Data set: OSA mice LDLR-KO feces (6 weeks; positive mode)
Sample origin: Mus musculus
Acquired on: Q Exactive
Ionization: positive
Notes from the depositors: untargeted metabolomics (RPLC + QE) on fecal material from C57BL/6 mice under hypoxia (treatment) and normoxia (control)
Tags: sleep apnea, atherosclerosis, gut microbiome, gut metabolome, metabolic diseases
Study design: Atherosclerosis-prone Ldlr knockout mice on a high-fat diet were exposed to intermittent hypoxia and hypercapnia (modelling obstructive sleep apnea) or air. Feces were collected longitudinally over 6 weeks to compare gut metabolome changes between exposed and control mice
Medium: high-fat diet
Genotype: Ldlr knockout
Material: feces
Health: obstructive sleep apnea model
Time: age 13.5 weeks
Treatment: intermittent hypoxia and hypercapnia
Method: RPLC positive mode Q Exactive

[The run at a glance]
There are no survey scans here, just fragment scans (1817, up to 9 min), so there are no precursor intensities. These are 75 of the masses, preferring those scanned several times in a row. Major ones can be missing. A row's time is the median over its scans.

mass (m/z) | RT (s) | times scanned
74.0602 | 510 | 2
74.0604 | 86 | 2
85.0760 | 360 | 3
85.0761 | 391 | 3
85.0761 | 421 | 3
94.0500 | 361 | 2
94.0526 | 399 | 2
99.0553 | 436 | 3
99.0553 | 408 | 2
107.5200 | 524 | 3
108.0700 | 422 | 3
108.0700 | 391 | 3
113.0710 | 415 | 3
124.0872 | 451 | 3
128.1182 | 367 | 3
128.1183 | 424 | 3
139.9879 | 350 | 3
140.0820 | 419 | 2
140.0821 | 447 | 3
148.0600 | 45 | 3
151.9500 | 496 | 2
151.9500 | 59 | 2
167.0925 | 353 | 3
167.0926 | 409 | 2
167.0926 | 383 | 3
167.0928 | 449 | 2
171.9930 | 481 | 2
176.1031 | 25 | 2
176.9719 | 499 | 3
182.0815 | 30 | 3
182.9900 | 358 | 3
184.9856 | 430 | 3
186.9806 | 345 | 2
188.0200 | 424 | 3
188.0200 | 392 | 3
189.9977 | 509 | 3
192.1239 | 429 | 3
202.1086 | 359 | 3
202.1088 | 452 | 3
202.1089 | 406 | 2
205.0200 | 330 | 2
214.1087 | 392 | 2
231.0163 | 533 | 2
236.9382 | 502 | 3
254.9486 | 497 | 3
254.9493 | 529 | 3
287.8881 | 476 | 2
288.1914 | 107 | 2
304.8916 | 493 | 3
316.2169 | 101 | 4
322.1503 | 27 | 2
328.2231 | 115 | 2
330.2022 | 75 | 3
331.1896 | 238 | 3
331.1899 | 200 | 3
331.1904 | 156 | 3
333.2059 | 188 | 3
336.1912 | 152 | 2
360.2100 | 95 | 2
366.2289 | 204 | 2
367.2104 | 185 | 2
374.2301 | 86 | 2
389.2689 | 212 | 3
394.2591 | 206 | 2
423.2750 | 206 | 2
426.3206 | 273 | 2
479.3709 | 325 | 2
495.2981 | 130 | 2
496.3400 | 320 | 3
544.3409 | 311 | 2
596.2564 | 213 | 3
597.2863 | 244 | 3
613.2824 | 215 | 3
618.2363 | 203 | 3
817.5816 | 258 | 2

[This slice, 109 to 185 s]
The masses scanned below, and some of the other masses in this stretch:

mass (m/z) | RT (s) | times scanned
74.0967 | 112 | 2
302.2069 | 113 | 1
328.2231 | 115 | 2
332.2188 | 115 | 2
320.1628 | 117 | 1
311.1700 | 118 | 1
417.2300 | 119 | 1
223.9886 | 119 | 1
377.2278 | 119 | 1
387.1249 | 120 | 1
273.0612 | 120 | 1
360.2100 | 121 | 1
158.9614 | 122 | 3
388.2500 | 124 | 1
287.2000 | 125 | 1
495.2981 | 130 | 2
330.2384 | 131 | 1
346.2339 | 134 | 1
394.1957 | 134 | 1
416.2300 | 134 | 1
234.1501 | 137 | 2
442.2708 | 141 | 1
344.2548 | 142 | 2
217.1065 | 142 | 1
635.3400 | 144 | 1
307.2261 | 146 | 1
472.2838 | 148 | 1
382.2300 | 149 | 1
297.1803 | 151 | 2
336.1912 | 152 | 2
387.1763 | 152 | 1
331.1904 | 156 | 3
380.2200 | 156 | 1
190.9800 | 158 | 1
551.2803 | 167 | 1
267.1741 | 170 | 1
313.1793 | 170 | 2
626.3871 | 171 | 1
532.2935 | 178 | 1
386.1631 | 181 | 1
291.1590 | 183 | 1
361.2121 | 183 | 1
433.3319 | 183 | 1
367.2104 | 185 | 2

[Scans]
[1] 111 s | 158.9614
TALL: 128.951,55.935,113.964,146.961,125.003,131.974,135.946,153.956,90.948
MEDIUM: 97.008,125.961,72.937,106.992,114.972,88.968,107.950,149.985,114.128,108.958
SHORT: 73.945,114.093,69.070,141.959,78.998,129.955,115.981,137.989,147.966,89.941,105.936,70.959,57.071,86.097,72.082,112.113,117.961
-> Likely salt cluster ion.

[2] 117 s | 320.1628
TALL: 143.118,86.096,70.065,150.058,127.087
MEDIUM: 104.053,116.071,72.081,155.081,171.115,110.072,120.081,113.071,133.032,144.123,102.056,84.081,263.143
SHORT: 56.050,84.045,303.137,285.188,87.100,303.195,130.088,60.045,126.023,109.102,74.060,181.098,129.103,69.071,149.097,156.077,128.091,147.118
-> Tentative composition C16H22N3O4+.
Possible structures for C16H21N3O4 [M+H]+ (probability): Pro-Gly-Phe, O=C(CNC(=O)C1CCCN1)NC(Cc1ccccc1)C(=O)O: 0.13 | Phe-Pro-Gly, NC(Cc1ccccc1)C(=O)N1CCCC1C(=O)NCC(=O)O: 0.08 | Gly-Pro-Phe, NCC(=O)N1CCCC1C(=O)NC(Cc1ccccc1)C(=O)O: 0.06 | none of these: 0.73
Assigned peaks: m/z 56.050 C3H6N+ | m/z 70.065 C4H8N+ | m/z 72.081 C4H10N+ | m/z 84.045 C4H6NO+ | m/z 84.081 C5H10N+ | m/z 86.096 C5H12N+ | m/z 110.072 C5H8N3+ | m/z 113.071 C5H9N2O+ | m/z 116.071 C5H10NO2+ | m/z 120.081 C8H10N+ | m/z 127.087 C6H11N2O+ | m/z 143.118 C7H15N2O+ | m/z 155.081 C7H11N2O2+

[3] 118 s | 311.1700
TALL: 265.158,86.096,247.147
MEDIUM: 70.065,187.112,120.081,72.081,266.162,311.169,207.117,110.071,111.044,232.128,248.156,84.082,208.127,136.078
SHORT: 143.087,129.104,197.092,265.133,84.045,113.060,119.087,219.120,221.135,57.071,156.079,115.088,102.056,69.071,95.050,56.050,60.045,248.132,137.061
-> Tentative composition C14H23N4O4+. This spectrum alone may not be enough to confirm it.
Assigned peaks: m/z 70.065 C4H8N+ | m/z 72.081 C4H10N+ | m/z 84.045 C4H6NO+ | m/z 84.082 C5H10N+ | m/z 86.096 C5H12N+ | m/z 110.071 C5H8N3+ | m/z 111.044 C6H7O2+ | m/z 113.060 C6H9O2+ | m/z 119.087 C9H11+ | m/z 120.081 C8H10N+ | m/z 197.092 C9H13N2O3+ | m/z 232.128 C9H18N3O4+ | m/z 311.169 precursor

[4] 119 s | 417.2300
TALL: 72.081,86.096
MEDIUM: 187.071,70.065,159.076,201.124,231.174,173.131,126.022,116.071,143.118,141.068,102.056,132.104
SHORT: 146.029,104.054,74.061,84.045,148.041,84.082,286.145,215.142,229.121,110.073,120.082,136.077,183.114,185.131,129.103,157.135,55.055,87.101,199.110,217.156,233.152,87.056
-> Low-mass fragments fit 159.076 C6H11N2O3+, 116.071 C5H10NO2+, 102.056 C4H8NO2+, 86.096 C5H12N+, 84.082 C5H10N+, 84.045 C4H6NO+, 74.061 C3H8NO+, 72.081 C4H10N+, 70.065 C4H8N+. Often a marker: 86.096 (leucine or isoleucine immonium), 70.065 (proline immonium); isomers are possible.

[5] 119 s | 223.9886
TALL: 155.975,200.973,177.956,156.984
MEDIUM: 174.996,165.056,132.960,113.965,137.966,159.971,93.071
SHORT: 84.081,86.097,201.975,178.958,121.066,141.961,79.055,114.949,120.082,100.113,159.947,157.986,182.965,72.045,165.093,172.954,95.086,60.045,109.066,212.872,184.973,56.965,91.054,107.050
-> Likely inorganic or metal-containing ion.

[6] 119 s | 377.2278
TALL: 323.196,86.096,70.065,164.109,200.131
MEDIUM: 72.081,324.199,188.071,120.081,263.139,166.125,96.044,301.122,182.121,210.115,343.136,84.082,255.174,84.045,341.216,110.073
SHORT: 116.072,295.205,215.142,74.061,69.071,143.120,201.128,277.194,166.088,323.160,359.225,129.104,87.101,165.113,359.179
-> C17H33N2O7+; most likely C17H32N2O7 as [M+H]+. No structure assigned.
Assigned peaks: m/z 69.071 C5H9+ | m/z 70.065 C4H8N+ | m/z 72.081 C4H10N+ | m/z 74.061 C3H8NO+ | m/z 84.045 C4H6NO+ | m/z 84.082 C5H10N+ | m/z 86.096 C5H12N+ | m/z 96.044 C5H6NO+ | m/z 120.081 C8H10N+ | m/z 188.071 C11H10NO2+ | m/z 200.131 C13H16N2+• | m/z 201.128 C14H17O+ | m/z 215.142 C15H19O+ | m/z 263.139 C14H19N2O3+ | m/z 323.196 C17H27N2O4+

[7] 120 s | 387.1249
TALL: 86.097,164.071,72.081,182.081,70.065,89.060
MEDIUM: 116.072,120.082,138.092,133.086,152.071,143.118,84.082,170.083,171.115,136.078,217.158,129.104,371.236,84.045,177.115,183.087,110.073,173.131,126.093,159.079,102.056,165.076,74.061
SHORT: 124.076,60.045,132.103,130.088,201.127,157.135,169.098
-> Low-mass fragments fit 143.118 C7H15N2O+, 138.092 C8H12NO+, 124.076 C7H10NO+, 89.060 C4H9O2+, 86.097 C5H12N+, 84.082 C5H10N+, 84.045 C4H6NO+, 74.061 C3H8NO+, 72.081 C4H10N+, 70.065 C4H8N+, 60.045 C2H6NO+. Often a marker: 89.060 (polyethylene glycol unit), 86.097 (leucine or isoleucine immonium), 70.065 (proline immonium); isomers are possible.

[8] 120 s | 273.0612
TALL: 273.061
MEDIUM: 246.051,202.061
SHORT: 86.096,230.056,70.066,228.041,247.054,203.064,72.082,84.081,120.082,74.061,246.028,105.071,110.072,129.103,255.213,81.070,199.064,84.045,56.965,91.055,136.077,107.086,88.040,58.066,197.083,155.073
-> Likely metal adduct ion.

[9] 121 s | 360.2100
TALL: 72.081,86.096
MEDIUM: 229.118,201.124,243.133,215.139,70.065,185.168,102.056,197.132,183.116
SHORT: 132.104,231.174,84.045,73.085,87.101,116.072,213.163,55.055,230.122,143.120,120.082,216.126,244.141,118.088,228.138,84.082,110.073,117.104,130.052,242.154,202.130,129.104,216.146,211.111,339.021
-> C16H30N3O6+; most likely C16H29N3O6 as [M+H]+. No structure assigned.
Possible structures for C16H29N3O6 [M+H]+ (probability): Val-Glu-Ile, CCC(C)C(NC(=O)C(CCC(=O)O)NC(=O)C(N)C(C)C)C(=O)O: 0.07 | Glu-Val-Ile, CCC(C)C(NC(=O)C(NC(=O)C(N)CCC(=O)O)C(C)C)C(=O)O: 0.03 | none of these: 0.90
Assigned peaks: m/z 55.055 C4H7+ | m/z 70.065 C4H8N+ | m/z 72.081 C4H10N+ | m/z 84.045 C4H6NO+ | m/z 86.096 C5H12N+ | m/z 183.116 C14H15+ | m/z 197.132 C15H17+ | m/z 201.124 C9H17N2O3+ | m/z 215.139 C10H19N2O3+ | m/z 229.118 C10H17N2O4+ | m/z 243.133 C11H19N2O4+

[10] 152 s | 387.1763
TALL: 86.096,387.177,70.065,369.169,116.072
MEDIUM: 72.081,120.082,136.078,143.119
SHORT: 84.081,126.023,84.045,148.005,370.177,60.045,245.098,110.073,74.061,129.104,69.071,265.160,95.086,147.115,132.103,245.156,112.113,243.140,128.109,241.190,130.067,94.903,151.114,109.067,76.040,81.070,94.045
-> Low-mass fragments fit 143.119 C7H15N2O+, 86.096 C5H12N+, 84.081 C5H10N+, 84.045 C4H6NO+, 74.061 C3H8NO+, 72.081 C4H10N+, 70.065 C4H8N+, 60.045 C2H6NO+. Often a marker: 86.096 (leucine or isoleucine immonium), 70.065 (proline immonium); isomers are possible.

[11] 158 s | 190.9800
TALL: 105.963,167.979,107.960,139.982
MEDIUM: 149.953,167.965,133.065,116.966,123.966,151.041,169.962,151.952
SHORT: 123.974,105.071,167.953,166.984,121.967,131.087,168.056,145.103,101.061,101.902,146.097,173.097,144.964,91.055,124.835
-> Likely inorganic or metal-containing ion.

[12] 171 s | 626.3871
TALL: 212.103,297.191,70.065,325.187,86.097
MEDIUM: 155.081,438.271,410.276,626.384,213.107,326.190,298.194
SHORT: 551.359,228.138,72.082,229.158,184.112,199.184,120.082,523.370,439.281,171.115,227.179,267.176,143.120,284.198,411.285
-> [M+H]+ of C29H51N7O8; a weak lead is CCC(C)C(NC(=O)CNC(=O)C(CC(C)C)NC(=O)C1CCCN1)C(=O)NC(C(=O)NCC(=O)NCC(=O)O)C(C)CC or something close to it. Class: Polypeptides.
Assigned peaks: m/z 70.065 C4H8N+ | m/z 72.082 C4H10N+ | m/z 86.097 C5H12N+ | m/z 155.081 C7H11N2O2+ | m/z 184.112 C13H14N+ | m/z 212.103 C9H14N3O3+ | m/z 228.138 C15H18NO+ | m/z 229.158 C16H21O+ | m/z 438.271 C21H36N5O5+ | m/z 439.281 C23H39N2O6+ | m/z 626.384 precursor

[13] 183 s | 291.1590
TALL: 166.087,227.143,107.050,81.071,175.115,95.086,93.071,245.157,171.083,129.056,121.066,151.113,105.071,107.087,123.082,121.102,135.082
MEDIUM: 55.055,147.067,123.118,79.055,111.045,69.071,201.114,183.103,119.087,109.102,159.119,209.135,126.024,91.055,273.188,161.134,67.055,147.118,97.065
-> Precursor loses CH2O2 + H2O to 227.143. Low-mass fragments fit 111.045 C6H7O2+, 109.102 C8H13+, 107.087 C8H11+, 97.065 C6H9O+, 95.086 C7H11+, 93.071 C7H9+, 91.055 C7H7+, 81.071 C6H9+, 79.055 C6H7+, 69.071 C5H9+, 67.055 C5H7+, 55.055 C4H7+. Often a marker: 91.055 (benzyl or tropylium); isomers are possible.

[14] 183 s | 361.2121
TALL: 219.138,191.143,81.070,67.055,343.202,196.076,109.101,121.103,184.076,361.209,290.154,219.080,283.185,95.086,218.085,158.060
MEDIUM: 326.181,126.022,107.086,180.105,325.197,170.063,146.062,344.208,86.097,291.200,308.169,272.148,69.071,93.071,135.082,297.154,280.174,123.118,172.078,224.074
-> Precursor loses H2O to 343.202. Formula candidates: C20H29N2O4+, score 0.81. If right, neutral C20H28N2O4, [M+H]+. If C20H29N2O4+: assigned ions: 343.202 C20H27N2O3+, 290.154 C20H20NO+, 219.138 C14H19O2+, 196.076 C13H10NO+, 191.143 C13H19O+, 184.076 C12H10NO+, 158.060 C10H8NO+, 109.101 C8H13+, 107.086 C8H11+, 95.086 C7H11+, 93.071 C7H9+, 86.097 C5H12N+, 81.070 C6H9+, 69.071 C5H9+, 67.055 C5H7+.

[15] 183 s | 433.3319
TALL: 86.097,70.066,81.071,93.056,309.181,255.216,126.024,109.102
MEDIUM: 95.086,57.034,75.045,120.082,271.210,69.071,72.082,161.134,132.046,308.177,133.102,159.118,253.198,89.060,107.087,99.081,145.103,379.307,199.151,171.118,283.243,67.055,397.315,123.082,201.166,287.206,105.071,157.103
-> Low-mass fragments fit 107.087 C8H11+, 105.071 C8H9+, 99.081 C6H11O+, 95.086 C7H11+, 93.056 C3H9O3+, 89.060 C4H9O2+, 86.097 C5H12N+, 81.071 C6H9+, 75.045 C3H7O2+, 72.082 C4H10N+, 70.066 C4H8N+, 69.071 C5H9+, 67.055 C5H7+, 57.034 C3H5O+. Often a marker: 89.060 (polyethylene glycol unit), 86.097 (leucine or isoleucine immonium), 70.066 (proline immonium); isomers are possible.

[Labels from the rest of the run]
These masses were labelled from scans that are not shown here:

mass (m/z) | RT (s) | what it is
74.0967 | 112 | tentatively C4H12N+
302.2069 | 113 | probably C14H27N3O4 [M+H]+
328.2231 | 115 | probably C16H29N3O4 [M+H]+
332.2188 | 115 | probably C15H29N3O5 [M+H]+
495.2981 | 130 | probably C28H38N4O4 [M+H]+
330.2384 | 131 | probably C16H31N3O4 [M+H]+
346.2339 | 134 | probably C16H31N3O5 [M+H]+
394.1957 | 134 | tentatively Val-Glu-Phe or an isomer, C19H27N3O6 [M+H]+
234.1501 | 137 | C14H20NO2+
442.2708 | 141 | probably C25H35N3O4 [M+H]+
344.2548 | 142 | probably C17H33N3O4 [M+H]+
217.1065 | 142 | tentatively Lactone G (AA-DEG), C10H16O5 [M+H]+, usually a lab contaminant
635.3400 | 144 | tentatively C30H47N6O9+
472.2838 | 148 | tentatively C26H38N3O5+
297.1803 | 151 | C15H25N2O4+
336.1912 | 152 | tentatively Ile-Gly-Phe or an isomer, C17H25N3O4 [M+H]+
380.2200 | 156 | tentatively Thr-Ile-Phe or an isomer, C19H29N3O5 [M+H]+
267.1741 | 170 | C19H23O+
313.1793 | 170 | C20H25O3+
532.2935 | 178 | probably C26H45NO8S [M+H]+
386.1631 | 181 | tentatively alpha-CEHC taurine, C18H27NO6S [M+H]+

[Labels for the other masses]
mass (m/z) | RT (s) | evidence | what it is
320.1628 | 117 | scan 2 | tentatively C16H22N3O4+
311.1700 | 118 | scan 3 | tentatively C14H23N4O4+
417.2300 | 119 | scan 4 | no label
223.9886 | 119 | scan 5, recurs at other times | probably an inorganic or metal-containing ion (perhaps background, or a peak's tail)
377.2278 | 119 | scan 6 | probably C17H32N2O7 [M+H]+
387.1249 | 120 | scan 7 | no label
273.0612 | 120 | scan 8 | probably a metal adduct ion
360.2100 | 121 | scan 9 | probably C16H29N3O6 [M+H]+
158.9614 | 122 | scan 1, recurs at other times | probably a salt cluster ion (perhaps background, or a peak's tail)
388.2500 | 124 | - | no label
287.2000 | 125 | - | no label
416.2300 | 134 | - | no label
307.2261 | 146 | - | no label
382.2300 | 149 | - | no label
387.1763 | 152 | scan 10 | no label
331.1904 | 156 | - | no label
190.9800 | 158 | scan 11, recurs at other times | probably an inorganic or metal-containing ion (perhaps background, or a peak's tail)
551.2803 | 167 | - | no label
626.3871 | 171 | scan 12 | tentatively CCC(C)C(NC(=O)CNC(=O)C(CC(C)C)NC(=O)C1CCCN1)C(=O)NC(C(=O)NCC(=O)NCC(=O)O)C(C)CC or an isomer, C29H51N7O8 [M+H]+
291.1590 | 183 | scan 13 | no label
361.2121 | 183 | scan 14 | no label
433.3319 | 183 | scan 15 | no label
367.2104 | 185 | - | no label